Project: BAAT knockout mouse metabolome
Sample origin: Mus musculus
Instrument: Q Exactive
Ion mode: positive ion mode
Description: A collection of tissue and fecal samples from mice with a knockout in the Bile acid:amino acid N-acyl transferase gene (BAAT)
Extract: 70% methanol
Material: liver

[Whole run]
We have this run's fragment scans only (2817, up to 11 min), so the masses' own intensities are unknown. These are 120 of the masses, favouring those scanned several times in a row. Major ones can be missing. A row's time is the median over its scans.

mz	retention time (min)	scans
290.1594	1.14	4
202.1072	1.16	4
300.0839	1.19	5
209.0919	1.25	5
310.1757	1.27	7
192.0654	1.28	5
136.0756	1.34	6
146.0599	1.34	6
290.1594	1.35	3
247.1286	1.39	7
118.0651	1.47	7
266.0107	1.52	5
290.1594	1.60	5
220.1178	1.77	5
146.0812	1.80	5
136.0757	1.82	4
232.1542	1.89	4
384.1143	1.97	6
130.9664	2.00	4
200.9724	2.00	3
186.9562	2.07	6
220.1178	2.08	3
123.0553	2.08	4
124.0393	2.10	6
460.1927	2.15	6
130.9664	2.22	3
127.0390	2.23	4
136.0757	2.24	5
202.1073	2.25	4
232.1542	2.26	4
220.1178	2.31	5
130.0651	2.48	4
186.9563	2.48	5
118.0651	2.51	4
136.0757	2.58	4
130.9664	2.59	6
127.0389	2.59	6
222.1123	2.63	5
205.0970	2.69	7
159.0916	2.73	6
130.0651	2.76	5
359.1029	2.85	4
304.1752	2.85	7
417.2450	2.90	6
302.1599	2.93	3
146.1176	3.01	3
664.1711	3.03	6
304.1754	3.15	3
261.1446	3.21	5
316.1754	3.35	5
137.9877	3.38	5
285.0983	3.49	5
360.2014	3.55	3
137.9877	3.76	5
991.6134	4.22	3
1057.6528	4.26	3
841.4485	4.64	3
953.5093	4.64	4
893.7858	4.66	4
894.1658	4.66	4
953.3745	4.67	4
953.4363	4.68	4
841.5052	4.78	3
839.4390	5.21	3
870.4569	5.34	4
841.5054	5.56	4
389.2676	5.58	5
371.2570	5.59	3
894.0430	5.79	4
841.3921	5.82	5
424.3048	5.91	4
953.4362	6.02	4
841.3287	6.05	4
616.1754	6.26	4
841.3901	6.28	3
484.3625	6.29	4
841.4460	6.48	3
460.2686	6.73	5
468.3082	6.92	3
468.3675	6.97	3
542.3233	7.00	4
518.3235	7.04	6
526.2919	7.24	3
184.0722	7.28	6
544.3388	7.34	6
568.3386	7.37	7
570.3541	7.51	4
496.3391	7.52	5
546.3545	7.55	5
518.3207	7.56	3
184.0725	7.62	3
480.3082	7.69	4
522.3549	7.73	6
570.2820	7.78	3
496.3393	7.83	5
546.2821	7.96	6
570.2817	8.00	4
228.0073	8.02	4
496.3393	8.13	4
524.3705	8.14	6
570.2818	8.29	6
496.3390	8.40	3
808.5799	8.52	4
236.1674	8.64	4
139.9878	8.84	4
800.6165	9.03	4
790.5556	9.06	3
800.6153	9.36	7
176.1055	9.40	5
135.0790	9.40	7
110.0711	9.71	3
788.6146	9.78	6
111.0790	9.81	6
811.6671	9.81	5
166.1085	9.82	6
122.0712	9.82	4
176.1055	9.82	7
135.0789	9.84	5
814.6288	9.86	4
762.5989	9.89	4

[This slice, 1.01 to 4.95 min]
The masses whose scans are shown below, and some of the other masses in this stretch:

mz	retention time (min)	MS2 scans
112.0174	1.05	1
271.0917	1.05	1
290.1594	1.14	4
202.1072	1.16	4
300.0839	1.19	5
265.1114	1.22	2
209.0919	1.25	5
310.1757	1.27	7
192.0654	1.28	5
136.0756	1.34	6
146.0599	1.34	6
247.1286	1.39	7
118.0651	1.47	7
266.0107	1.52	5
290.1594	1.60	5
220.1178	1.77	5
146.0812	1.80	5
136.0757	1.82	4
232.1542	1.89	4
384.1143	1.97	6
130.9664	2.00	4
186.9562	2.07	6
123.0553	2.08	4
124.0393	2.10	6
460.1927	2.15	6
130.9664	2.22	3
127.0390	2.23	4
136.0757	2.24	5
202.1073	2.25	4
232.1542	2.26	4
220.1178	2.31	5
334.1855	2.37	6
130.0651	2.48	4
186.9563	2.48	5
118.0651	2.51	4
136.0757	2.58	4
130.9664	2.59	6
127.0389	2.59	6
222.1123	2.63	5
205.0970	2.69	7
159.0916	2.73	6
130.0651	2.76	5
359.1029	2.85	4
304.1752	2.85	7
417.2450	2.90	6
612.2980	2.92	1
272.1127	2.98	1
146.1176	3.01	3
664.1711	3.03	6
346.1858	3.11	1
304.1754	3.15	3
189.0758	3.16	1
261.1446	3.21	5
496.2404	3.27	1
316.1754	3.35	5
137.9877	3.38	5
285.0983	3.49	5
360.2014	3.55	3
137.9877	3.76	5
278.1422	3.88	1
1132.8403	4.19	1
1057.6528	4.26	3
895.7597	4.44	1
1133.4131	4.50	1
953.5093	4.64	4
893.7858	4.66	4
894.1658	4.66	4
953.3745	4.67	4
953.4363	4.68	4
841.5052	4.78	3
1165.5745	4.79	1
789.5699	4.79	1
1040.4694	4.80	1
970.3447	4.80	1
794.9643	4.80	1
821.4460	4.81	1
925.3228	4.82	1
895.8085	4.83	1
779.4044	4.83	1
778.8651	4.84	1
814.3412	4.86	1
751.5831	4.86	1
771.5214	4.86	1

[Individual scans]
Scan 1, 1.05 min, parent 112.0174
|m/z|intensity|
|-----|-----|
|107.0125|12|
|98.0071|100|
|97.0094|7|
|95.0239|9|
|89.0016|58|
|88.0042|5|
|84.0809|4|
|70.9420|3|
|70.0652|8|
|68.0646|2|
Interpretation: No confident formula. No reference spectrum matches.

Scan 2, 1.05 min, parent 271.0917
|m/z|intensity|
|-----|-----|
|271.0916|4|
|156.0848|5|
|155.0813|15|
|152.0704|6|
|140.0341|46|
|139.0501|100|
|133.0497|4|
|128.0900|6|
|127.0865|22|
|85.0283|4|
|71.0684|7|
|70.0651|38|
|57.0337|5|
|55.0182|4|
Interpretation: Composition C11H15N2O6+; not identified further.
Peak formulas, by exact mass: m/z 271.0916 precursor | m/z 155.0813 C7H11N2O2+ loss of C4H4O4 | m/z 152.0704 C8H10NO2+ loss of C3H5NO4 | m/z 140.0341 C6H6NO3+ loss of C5H9NO3 | m/z 139.0501 C6H7N2O2+ loss of C5H8O4 | m/z 133.0497 C5H9O4+ loss of C6H6N2O2 | m/z 127.0865 C6H11N2O+ loss of C5H4O5 | m/z 70.0651 C4H8N+ | m/z 57.0337 C3H5O+ | m/z 55.0182 C3H3O+
Chance of each structure for C11H14N2O6 [M+H]+: 1 Beta-ribofuranosylpyridin-4-one 3-carboxamide, NC(=O)c1cn(C2OC(CO)C(O)C2O)ccc1=O: 0.16 | NC(=O)c1cccn(C2OC(CO)C(O)C2O)c1=O: 0.07 | not listed: 0.77

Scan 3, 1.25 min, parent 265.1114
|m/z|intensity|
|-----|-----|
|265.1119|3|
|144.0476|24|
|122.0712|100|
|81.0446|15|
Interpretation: [M]+, C12H17N4OS, c1(C)ncc(C[n+]2csc(CCO)c2C)c(=N)[nH]1, Thiamine [level 2]. (Organoheterocyclic compounds > Diazines).
Peak formulas, by exact mass: m/z 265.1119 precursor | m/z 144.0476 C6H10NOS+ loss of C6H7N3 | m/z 122.0712 C6H8N3+ (*Cc1cnc(C)[nH]c1=N) | m/z 81.0446 C4H5N2+ loss of C8H12N2OS

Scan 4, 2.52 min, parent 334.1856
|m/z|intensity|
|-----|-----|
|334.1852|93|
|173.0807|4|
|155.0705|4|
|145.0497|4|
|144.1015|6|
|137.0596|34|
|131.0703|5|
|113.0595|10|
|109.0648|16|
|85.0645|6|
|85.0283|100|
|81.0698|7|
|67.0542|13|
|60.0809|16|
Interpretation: Composition C15H28NO7+; not identified further. Class: Fatty Acyls.
Peak formulas, by exact mass: m/z 334.1852 precursor | m/z 155.0705 C8H11O3+ loss of C7H17NO4 | m/z 145.0497 C6H9O4+ loss of C9H19NO3 | m/z 144.1015 C7H14NO2+ loss of C8H14O5 | m/z 137.0596 C8H9O2+ | m/z 131.0703 C6H11O3+ | m/z 113.0595 C6H9O2+ | m/z 109.0648 C7H9O+ | m/z 85.0645 C5H9O+ | m/z 85.0283 C4H5O2+ | m/z 81.0698 C6H9+ | m/z 67.0542 C5H7+ | m/z 60.0809 C3H10N+

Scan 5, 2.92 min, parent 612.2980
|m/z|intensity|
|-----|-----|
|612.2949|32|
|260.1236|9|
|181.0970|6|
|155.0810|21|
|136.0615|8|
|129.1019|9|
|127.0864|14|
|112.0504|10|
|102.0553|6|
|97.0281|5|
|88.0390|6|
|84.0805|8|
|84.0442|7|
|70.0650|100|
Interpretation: Composition C26H42N7O10+; not identified further. Class: Polypeptides.
Peak formulas, by exact mass: m/z 612.2949 precursor | m/z 260.1236 C10H18N3O5+ | m/z 181.0970 C9H13N2O2+ | m/z 155.0810 C7H11N2O2+ | m/z 136.0615 C5H6N5+ | m/z 127.0864 C6H11N2O+ | m/z 112.0504 C4H6N3O+ | m/z 102.0553 C4H8NO2+ | m/z 97.0281 C5H5O2+ | m/z 88.0390 C3H6NO2+ | m/z 84.0805 C5H10N+ | m/z 84.0442 C4H6NO+ | m/z 70.0650 C4H8N+

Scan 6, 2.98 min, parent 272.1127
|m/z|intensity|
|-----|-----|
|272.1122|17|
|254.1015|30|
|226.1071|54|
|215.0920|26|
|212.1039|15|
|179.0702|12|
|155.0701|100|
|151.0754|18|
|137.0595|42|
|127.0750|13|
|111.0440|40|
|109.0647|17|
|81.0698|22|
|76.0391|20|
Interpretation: Composition C12H18NO6+; not identified further. Class: Carboxylic acids and derivatives.
Peak formulas, by exact mass: m/z 272.1122 precursor | m/z 254.1015 C12H16NO5+ loss of H2O | m/z 226.1071 C11H16NO4+ loss of CH2O2 | m/z 215.0920 C10H15O5+ loss of C2H3NO | m/z 212.1039 C11H16O4+• | m/z 179.0702 C10H11O3+ loss of C2H7NO3 | m/z 155.0701 C8H11O3+ loss of C4H7NO3 | m/z 151.0754 C9H11O2+ loss of C3H7NO4 | m/z 137.0595 C8H9O2+ loss of C4H9NO4 | m/z 127.0750 C7H11O2+ loss of C5H7NO4 | m/z 111.0440 C6H7O2+ loss of C6H11NO4 | m/z 109.0647 C7H9O+ loss of C5H9NO5 | m/z 81.0698 C6H9+ loss of C6H9NO6 | m/z 76.0391 C2H6NO2+ loss of C10H12O4
Chance of each structure for C12H17NO6 [M+H]+: O=C(O)CNC(=O)CC1CCC2(CCCC(=O)O2)O1 (in silico): 0.11 | not listed: 0.89

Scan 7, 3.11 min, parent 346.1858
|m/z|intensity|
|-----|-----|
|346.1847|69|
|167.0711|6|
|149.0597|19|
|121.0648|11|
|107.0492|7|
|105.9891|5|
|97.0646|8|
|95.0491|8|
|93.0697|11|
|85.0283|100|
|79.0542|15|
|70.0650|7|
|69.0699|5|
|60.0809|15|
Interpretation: Composition C16H28NO7+; not identified further. Class: Fatty Acyls.
Peak formulas, by exact mass: m/z 346.1847 precursor | m/z 149.0597 C9H9O2+ | m/z 121.0648 C8H9O+ | m/z 107.0492 C7H7O+ | m/z 97.0646 C6H9O+ | m/z 95.0491 C6H7O+ | m/z 93.0697 C7H9+ | m/z 85.0283 C4H5O2+ | m/z 79.0542 C6H7+ | m/z 70.0650 C4H8N+ | m/z 69.0699 C5H9+ | m/z 60.0809 C3H10N+

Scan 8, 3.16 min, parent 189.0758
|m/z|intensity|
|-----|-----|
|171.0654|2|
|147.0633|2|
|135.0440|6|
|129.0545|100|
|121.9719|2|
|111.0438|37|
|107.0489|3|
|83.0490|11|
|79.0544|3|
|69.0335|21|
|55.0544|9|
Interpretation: Composition C8H13O5+; not identified further.
Peak formulas, by exact mass: m/z 135.0440 C8H7O2+ loss of 3 H2O | m/z 129.0545 C6H9O3+ loss of C2H4O2 | m/z 111.0438 C6H7O2+ loss of C2H6O3 | m/z 83.0490 C5H7O+ loss of C3H6O4 | m/z 69.0335 C4H5O+ loss of C4H8O4 | m/z 55.0544 C4H7+ loss of C4H6O5

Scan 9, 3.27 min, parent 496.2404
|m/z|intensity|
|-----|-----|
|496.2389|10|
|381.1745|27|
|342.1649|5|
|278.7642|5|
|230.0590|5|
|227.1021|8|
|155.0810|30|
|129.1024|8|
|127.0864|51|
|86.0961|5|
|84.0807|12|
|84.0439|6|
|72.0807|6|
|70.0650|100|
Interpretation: Likely formula C22H33N5O8 ([M+H]+, ion C22H34N5O8+). Class: Polypeptides.
Peak formulas, by exact mass: m/z 496.2389 precursor | m/z 342.1649 C15H24N3O6+ loss of C7H10N2O2 | m/z 227.1021 C10H15N2O4+ | m/z 155.0810 C7H11N2O2+ | m/z 127.0864 C6H11N2O+ | m/z 86.0961 C5H12N+ | m/z 84.0807 C5H10N+ | m/z 84.0439 C4H6NO+ | m/z 72.0807 C4H10N+ | m/z 70.0650 C4H8N+
Chance of each structure for C22H33N5O8 [M+H]+: NCC(=O)N1CCCC1C(=O)N1CCCC1C(=O)NC(CCC(=O)O)C(=O)N1CCCC1C(=O)O (in silico): 0.20 | not listed: 0.80

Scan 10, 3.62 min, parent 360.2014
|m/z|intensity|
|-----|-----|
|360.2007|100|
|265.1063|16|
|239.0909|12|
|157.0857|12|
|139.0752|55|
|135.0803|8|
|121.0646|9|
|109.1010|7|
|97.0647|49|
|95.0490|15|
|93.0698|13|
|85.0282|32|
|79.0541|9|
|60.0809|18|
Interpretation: Likely formula C17H29NO7 ([M+H]+, ion C17H30NO7+). Class: Fatty Acyls.
Peak formulas, by exact mass: m/z 360.2007 precursor | m/z 265.1063 C14H17O5+ | m/z 157.0857 C8H13O3+ | m/z 139.0752 C8H11O2+ | m/z 135.0803 C9H11O+ | m/z 121.0646 C8H9O+ | m/z 109.1010 C8H13+ | m/z 97.0647 C6H9O+ | m/z 95.0490 C6H7O+ | m/z 93.0698 C7H9+ | m/z 85.0282 C4H5O2+ | m/z 79.0541 C6H7+ | m/z 60.0809 C3H10N+
Chance of each structure for C17H29NO7 [M+H]+: C[N+](C)(C)CC(CC(=O)[O-])OC(=O)CC1CCC(CCCC(=O)O)O1 (in silico): 0.11 | not listed: 0.89

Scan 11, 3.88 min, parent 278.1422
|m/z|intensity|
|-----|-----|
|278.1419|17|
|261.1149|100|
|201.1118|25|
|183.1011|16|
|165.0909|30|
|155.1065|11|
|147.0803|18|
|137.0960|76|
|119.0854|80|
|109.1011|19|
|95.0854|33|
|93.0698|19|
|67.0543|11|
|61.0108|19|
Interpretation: Likely formula C12H20O4S ([M+NH4]+, ion C12H24NO4S+).
Peak formulas, by exact mass: m/z 278.1419 precursor | m/z 261.1149 C12H21O4S+ loss of NH3 | m/z 201.1118 C10H17O4+ loss of C2H7NS | m/z 183.1011 C10H15O3+ | m/z 165.0909 C10H13O2+ | m/z 155.1065 C9H15O2+ loss of C3H9NO2S | m/z 147.0803 C10H11O+ | m/z 137.0960 C9H13O+ | m/z 119.0854 C9H11+ | m/z 109.1011 C8H13+ loss of C4H11NO4S | m/z 95.0854 C7H11+ loss of C5H13NO4S | m/z 93.0698 C7H9+ | m/z 67.0543 C5H7+ | m/z 61.0108 C2H5S+

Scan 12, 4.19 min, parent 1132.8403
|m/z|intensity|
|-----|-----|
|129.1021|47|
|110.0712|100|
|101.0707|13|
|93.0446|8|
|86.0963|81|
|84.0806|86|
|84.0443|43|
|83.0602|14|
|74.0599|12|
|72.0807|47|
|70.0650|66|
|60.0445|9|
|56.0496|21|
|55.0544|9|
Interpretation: Fragments with one fitting formula: 110.0712 C5H8N3+, 101.0707 C4H9N2O+, 93.0446 C5H5N2+, 86.0963 C5H12N+, 84.0806 C5H10N+, 84.0443 C4H6NO+, 83.0602 C4H7N2+, 74.0599 C3H8NO+, 72.0807 C4H10N+, 70.0650 C4H8N+, 60.0445 C2H6NO+, 56.0496 C3H6N+, 55.0544 C4H7+. Commonly read as 110.0712 (histidine immonium), 86.0963 (leucine or isoleucine immonium), 84.0806 (lysine or pipecolate immonium), though other structures fit. No confident formula. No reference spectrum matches.

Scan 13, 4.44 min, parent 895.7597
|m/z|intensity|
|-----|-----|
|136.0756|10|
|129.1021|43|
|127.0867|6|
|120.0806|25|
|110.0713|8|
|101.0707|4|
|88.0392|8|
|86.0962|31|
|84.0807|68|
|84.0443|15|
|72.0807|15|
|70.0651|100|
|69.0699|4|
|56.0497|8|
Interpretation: Fragments with one fitting formula: 127.0867 C6H11N2O+, 110.0713 C5H8N3+, 88.0392 C3H6NO2+, 86.0962 C5H12N+, 84.0807 C5H10N+, 84.0443 C4H6NO+, 72.0807 C4H10N+, 70.0651 C4H8N+, 56.0497 C3H6N+. Commonly read as 86.0962 (leucine or isoleucine immonium), 84.0807 (lysine or pipecolate immonium), 84.0443 (glutamate or glutamine fragment), though other structures fit. No confident formula. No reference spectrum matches.

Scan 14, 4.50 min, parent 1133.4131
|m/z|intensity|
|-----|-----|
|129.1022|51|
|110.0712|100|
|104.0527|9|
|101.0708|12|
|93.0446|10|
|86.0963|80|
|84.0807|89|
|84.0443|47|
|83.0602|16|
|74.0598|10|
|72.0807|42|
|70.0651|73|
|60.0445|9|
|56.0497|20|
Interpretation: Fragments with one fitting formula: 110.0712 C5H8N3+, 101.0708 C4H9N2O+, 93.0446 C5H5N2+, 86.0963 C5H12N+, 84.0807 C5H10N+, 84.0443 C4H6NO+, 83.0602 C4H7N2+, 74.0598 C3H8NO+, 72.0807 C4H10N+, 70.0651 C4H8N+, 60.0445 C2H6NO+, 56.0497 C3H6N+. Commonly read as 110.0712 (histidine immonium), 86.0963 (leucine or isoleucine immonium), 84.0807 (lysine or pipecolate immonium), though other structures fit. No confident formula. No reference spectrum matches.

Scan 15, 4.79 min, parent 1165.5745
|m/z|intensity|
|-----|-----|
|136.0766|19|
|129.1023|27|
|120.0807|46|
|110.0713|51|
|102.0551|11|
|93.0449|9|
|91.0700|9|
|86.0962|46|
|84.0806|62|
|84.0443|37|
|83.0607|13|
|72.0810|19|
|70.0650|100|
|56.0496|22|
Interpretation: Fragments with one fitting formula: 110.0713 C5H8N3+, 102.0551 C4H8NO2+, 93.0449 C5H5N2+, 86.0962 C5H12N+, 84.0806 C5H10N+, 84.0443 C4H6NO+, 83.0607 C4H7N2+, 72.0810 C4H10N+, 70.0650 C4H8N+, 56.0496 C3H6N+. Commonly read as 110.0713 (histidine immonium), 86.0962 (leucine or isoleucine immonium), 84.0806 (lysine or pipecolate immonium), though other structures fit. No confident formula. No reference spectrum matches.

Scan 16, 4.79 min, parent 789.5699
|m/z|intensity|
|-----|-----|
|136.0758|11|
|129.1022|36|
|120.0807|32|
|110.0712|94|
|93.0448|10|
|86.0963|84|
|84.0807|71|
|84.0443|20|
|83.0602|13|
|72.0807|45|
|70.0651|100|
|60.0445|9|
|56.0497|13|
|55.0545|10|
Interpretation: Fragments with one fitting formula: 110.0712 C5H8N3+, 93.0448 C5H5N2+, 86.0963 C5H12N+, 84.0807 C5H10N+, 84.0443 C4H6NO+, 83.0602 C4H7N2+, 72.0807 C4H10N+, 70.0651 C4H8N+, 60.0445 C2H6NO+, 56.0497 C3H6N+, 55.0545 C4H7+. Commonly read as 110.0712 (histidine immonium), 86.0963 (leucine or isoleucine immonium), 84.0807 (lysine or pipecolate immonium), though other structures fit. No confident formula. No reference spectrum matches.

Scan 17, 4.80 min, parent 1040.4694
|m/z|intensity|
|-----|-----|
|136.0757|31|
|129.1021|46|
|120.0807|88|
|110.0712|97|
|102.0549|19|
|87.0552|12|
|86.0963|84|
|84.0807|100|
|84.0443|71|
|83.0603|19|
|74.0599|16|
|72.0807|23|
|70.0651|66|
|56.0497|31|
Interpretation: Fragments with one fitting formula: 110.0712 C5H8N3+, 102.0549 C4H8NO2+, 87.0552 C3H7N2O+, 86.0963 C5H12N+, 84.0807 C5H10N+, 84.0443 C4H6NO+, 83.0603 C4H7N2+, 74.0599 C3H8NO+, 72.0807 C4H10N+, 70.0651 C4H8N+, 56.0497 C3H6N+. Commonly read as 110.0712 (histidine immonium), 86.0963 (leucine or isoleucine immonium), 84.0807 (lysine or pipecolate immonium), though other structures fit. No confident formula. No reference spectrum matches.

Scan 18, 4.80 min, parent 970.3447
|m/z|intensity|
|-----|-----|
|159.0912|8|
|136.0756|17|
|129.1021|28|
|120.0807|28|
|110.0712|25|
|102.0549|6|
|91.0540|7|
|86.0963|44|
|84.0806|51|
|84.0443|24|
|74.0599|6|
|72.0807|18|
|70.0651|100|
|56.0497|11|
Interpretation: Fragments with one fitting formula: 159.0912 C10H11N2+, 110.0712 C5H8N3+, 102.0549 C4H8NO2+, 91.0540 C7H7+, 86.0963 C5H12N+, 84.0806 C5H10N+, 84.0443 C4H6NO+, 74.0599 C3H8NO+, 72.0807 C4H10N+, 70.0651 C4H8N+, 56.0497 C3H6N+. Commonly read as 110.0712 (histidine immonium), 86.0963 (leucine or isoleucine immonium), 84.0806 (lysine or pipecolate immonium), though other structures fit. No confident formula. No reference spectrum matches.

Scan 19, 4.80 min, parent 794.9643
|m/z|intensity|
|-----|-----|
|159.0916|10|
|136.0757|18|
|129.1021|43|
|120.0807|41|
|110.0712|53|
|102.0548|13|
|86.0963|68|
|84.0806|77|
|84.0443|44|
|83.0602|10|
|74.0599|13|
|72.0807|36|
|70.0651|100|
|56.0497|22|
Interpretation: Fragments with one fitting formula: 159.0916 C10H11N2+, 110.0712 C5H8N3+, 102.0548 C4H8NO2+, 86.0963 C5H12N+, 84.0806 C5H10N+, 84.0443 C4H6NO+, 83.0602 C4H7N2+, 74.0599 C3H8NO+, 72.0807 C4H10N+, 70.0651 C4H8N+, 56.0497 C3H6N+. Commonly read as 110.0712 (histidine immonium), 86.0963 (leucine or isoleucine immonium), 84.0806 (lysine or pipecolate immonium), though other structures fit. No confident formula. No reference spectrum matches.

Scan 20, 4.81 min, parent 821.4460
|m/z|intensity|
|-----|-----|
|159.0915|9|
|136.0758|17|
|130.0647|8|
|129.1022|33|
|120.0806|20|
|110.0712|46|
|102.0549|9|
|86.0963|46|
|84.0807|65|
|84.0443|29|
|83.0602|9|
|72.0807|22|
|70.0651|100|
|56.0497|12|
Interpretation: Fragments with one fitting formula: 159.0915 C10H11N2+, 130.0647 C9H8N+, 110.0712 C5H8N3+, 102.0549 C4H8NO2+, 86.0963 C5H12N+, 84.0807 C5H10N+, 84.0443 C4H6NO+, 83.0602 C4H7N2+, 72.0807 C4H10N+, 70.0651 C4H8N+, 56.0497 C3H6N+. Commonly read as 110.0712 (histidine immonium), 86.0963 (leucine or isoleucine immonium), 84.0807 (lysine or pipecolate immonium), though other structures fit. No confident formula. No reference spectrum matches.

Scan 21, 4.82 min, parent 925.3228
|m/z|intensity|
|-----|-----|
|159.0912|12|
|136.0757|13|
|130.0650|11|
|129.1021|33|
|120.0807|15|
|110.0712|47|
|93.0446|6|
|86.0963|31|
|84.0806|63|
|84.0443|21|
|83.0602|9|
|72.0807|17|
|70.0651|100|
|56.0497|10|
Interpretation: Fragments with one fitting formula: 159.0912 C10H11N2+, 130.0650 C9H8N+, 110.0712 C5H8N3+, 93.0446 C5H5N2+, 86.0963 C5H12N+, 84.0806 C5H10N+, 84.0443 C4H6NO+, 83.0602 C4H7N2+, 72.0807 C4H10N+, 70.0651 C4H8N+, 56.0497 C3H6N+. Commonly read as 110.0712 (histidine immonium), 86.0963 (leucine or isoleucine immonium), 84.0806 (lysine or pipecolate immonium), though other structures fit. No confident formula. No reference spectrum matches.

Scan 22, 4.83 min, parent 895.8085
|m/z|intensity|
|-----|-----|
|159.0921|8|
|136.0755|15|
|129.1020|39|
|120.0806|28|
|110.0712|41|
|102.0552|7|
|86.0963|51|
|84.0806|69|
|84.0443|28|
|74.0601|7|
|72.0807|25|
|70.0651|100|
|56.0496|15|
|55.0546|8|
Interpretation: Fragments with one fitting formula: 159.0921 C10H11N2+, 110.0712 C5H8N3+, 102.0552 C4H8NO2+, 86.0963 C5H12N+, 84.0806 C5H10N+, 84.0443 C4H6NO+, 74.0601 C3H8NO+, 72.0807 C4H10N+, 70.0651 C4H8N+, 56.0496 C3H6N+, 55.0546 C4H7+. Commonly read as 110.0712 (histidine immonium), 86.0963 (leucine or isoleucine immonium), 84.0806 (lysine or pipecolate immonium), though other structures fit. No confident formula. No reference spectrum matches.

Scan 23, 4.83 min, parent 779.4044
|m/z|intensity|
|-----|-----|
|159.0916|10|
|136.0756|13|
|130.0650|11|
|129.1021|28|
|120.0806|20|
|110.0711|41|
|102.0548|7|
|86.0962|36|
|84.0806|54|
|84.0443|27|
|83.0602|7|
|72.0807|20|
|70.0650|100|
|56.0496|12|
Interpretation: Fragments with one fitting formula: 159.0916 C10H11N2+, 130.0650 C9H8N+, 110.0711 C5H8N3+, 102.0548 C4H8NO2+, 86.0962 C5H12N+, 84.0806 C5H10N+, 84.0443 C4H6NO+, 83.0602 C4H7N2+, 72.0807 C4H10N+, 70.0650 C4H8N+, 56.0496 C3H6N+. Commonly read as 110.0711 (histidine immonium), 86.0962 (leucine or isoleucine immonium), 84.0806 (lysine or pipecolate immonium), though other structures fit. No confident formula. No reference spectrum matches.

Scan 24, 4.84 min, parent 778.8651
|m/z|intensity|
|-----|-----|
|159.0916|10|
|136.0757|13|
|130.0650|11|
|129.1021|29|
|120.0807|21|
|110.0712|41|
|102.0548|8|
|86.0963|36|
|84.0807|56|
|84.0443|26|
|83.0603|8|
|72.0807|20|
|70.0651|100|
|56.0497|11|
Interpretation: Fragments with one fitting formula: 159.0916 C10H11N2+, 130.0650 C9H8N+, 110.0712 C5H8N3+, 102.0548 C4H8NO2+, 86.0963 C5H12N+, 84.0807 C5H10N+, 84.0443 C4H6NO+, 83.0603 C4H7N2+, 72.0807 C4H10N+, 70.0651 C4H8N+, 56.0497 C3H6N+. Commonly read as 110.0712 (histidine immonium), 86.0963 (leucine or isoleucine immonium), 84.0807 (lysine or pipecolate immonium), though other structures fit. No confident formula. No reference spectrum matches.

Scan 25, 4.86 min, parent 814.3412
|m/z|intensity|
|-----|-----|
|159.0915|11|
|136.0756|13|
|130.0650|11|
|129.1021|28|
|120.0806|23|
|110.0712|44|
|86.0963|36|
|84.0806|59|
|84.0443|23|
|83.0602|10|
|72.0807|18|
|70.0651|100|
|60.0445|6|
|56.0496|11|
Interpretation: Fragments with one fitting formula: 159.0915 C10H11N2+, 130.0650 C9H8N+, 110.0712 C5H8N3+, 86.0963 C5H12N+, 84.0806 C5H10N+, 84.0443 C4H6NO+, 83.0602 C4H7N2+, 72.0807 C4H10N+, 70.0651 C4H8N+, 60.0445 C2H6NO+, 56.0496 C3H6N+. Commonly read as 110.0712 (histidine immonium), 86.0963 (leucine or isoleucine immonium), 84.0806 (lysine or pipecolate immonium), though other structures fit. No confident formula. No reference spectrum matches.

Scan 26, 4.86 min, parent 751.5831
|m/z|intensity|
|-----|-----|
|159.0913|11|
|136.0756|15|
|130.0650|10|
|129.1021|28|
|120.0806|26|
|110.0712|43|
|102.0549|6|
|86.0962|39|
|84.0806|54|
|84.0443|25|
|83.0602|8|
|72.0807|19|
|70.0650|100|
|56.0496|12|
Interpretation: Fragments with one fitting formula: 159.0913 C10H11N2+, 130.0650 C9H8N+, 110.0712 C5H8N3+, 102.0549 C4H8NO2+, 86.0962 C5H12N+, 84.0806 C5H10N+, 84.0443 C4H6NO+, 83.0602 C4H7N2+, 72.0807 C4H10N+, 70.0650 C4H8N+, 56.0496 C3H6N+. Commonly read as 110.0712 (histidine immonium), 86.0962 (leucine or isoleucine immonium), 84.0806 (lysine or pipecolate immonium), though other structures fit. No confident formula. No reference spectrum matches.

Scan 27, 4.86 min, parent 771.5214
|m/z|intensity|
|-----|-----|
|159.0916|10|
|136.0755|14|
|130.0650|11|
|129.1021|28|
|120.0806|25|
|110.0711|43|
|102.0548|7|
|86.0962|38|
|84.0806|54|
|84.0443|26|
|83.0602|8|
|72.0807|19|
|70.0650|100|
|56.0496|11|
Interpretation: Fragments with one fitting formula: 159.0916 C10H11N2+, 130.0650 C9H8N+, 110.0711 C5H8N3+, 102.0548 C4H8NO2+, 86.0962 C5H12N+, 84.0806 C5H10N+, 84.0443 C4H6NO+, 83.0602 C4H7N2+, 72.0807 C4H10N+, 70.0650 C4H8N+, 56.0496 C3H6N+. Commonly read as 110.0711 (histidine immonium), 86.0962 (leucine or isoleucine immonium), 84.0806 (lysine or pipecolate immonium), though other structures fit. No confident formula. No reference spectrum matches.

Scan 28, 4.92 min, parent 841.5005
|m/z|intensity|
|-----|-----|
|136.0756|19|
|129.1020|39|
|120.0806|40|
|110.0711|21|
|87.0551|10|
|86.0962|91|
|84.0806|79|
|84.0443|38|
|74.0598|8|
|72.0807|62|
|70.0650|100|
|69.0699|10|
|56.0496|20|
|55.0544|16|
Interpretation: Fragments with one fitting formula: 110.0711 C5H8N3+, 87.0551 C3H7N2O+, 86.0962 C5H12N+, 84.0806 C5H10N+, 84.0443 C4H6NO+, 74.0598 C3H8NO+, 72.0807 C4H10N+, 70.0650 C4H8N+, 69.0699 C5H9+, 56.0496 C3H6N+, 55.0544 C4H7+. Commonly read as 110.0711 (histidine immonium), 86.0962 (leucine or isoleucine immonium), 84.0806 (lysine or pipecolate immonium), though other structures fit. No confident formula. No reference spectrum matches.

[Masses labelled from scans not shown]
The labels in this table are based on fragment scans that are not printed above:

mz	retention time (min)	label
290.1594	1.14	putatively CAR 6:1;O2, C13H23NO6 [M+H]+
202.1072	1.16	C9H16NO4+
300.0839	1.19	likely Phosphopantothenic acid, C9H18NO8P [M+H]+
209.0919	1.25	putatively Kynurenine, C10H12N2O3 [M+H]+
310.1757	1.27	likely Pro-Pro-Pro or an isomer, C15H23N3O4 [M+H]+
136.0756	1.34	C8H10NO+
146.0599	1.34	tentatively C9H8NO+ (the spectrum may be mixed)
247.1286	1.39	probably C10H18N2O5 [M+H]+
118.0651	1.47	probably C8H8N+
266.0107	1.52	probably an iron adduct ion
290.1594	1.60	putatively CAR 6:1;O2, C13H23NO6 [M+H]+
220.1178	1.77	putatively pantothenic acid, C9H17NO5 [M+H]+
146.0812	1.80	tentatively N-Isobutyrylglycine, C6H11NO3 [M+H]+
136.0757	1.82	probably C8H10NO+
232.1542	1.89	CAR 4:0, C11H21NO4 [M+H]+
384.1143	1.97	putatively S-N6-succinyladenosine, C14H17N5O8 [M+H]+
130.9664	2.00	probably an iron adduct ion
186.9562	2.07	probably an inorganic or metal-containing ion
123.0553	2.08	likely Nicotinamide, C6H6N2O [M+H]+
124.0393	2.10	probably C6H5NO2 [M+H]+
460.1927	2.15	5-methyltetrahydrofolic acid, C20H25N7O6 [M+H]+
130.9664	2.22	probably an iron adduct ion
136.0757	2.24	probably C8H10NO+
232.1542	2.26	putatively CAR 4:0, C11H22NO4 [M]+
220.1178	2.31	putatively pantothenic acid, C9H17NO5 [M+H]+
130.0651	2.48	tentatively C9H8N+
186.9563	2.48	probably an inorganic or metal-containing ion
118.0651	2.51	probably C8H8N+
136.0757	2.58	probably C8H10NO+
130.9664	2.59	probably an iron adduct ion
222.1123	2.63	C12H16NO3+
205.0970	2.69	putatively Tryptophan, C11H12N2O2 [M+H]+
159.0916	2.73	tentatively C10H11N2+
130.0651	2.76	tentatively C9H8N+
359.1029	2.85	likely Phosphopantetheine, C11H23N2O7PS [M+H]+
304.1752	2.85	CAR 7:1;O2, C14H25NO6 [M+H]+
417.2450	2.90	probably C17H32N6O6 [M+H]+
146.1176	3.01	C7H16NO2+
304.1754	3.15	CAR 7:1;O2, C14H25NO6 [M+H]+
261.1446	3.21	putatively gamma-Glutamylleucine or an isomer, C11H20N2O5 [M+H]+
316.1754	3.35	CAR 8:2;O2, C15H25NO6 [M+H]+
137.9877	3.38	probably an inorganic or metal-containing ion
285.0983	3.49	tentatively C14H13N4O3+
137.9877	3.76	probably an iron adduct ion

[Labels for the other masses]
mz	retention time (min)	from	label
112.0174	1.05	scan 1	unassigned
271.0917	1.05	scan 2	C11H15N2O6+
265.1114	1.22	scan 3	putatively Thiamine, C12H17N4OS [M]+
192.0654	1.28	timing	probably [M+H-NH3]+ of the molecule that gives 209.0919 (putatively Kynurenine)
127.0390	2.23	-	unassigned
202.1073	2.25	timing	probably [M+H-H2O]+ of the molecule that gives 220.1178 (putatively pantothenic acid)
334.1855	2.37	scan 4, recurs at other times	C15H28NO7+ (perhaps background, or a peak's tail)
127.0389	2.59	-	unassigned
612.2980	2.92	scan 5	C26H42N7O10+
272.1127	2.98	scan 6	C12H18NO6+
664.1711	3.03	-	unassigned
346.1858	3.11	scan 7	C16H28NO7+
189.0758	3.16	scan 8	C8H13O5+
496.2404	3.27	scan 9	probably C22H33N5O8 [M+H]+
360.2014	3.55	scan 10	probably C17H29NO7 [M+H]+
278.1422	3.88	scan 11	probably C12H20O4S [M+NH4]+
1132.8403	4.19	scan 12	unassigned
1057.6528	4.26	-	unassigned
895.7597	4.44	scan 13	unassigned
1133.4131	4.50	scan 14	unassigned
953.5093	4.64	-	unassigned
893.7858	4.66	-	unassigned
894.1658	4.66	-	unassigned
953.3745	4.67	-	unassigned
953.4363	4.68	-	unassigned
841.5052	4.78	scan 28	unassigned
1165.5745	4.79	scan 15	unassigned
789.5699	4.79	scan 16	unassigned
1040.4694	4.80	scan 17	unassigned
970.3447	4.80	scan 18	unassigned
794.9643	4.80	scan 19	unassigned
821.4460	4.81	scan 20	unassigned
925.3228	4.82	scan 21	unassigned
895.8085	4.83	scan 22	unassigned
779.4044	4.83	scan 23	unassigned
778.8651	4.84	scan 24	unassigned
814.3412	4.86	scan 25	unassigned
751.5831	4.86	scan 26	unassigned
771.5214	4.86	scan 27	unassigned

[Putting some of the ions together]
- At 1.25 min, 2 masses probably come from one molecule, putatively Kynurenine (C10H12N2O3): 209.0919 [M+H]+ and 192.0654 [M+H-NH3]+.
- At 2.31 min, 2 masses probably come from one molecule, putatively pantothenic acid (C9H17NO5): 220.1178 [M+H]+ and 202.1073 [M+H-H2O]+.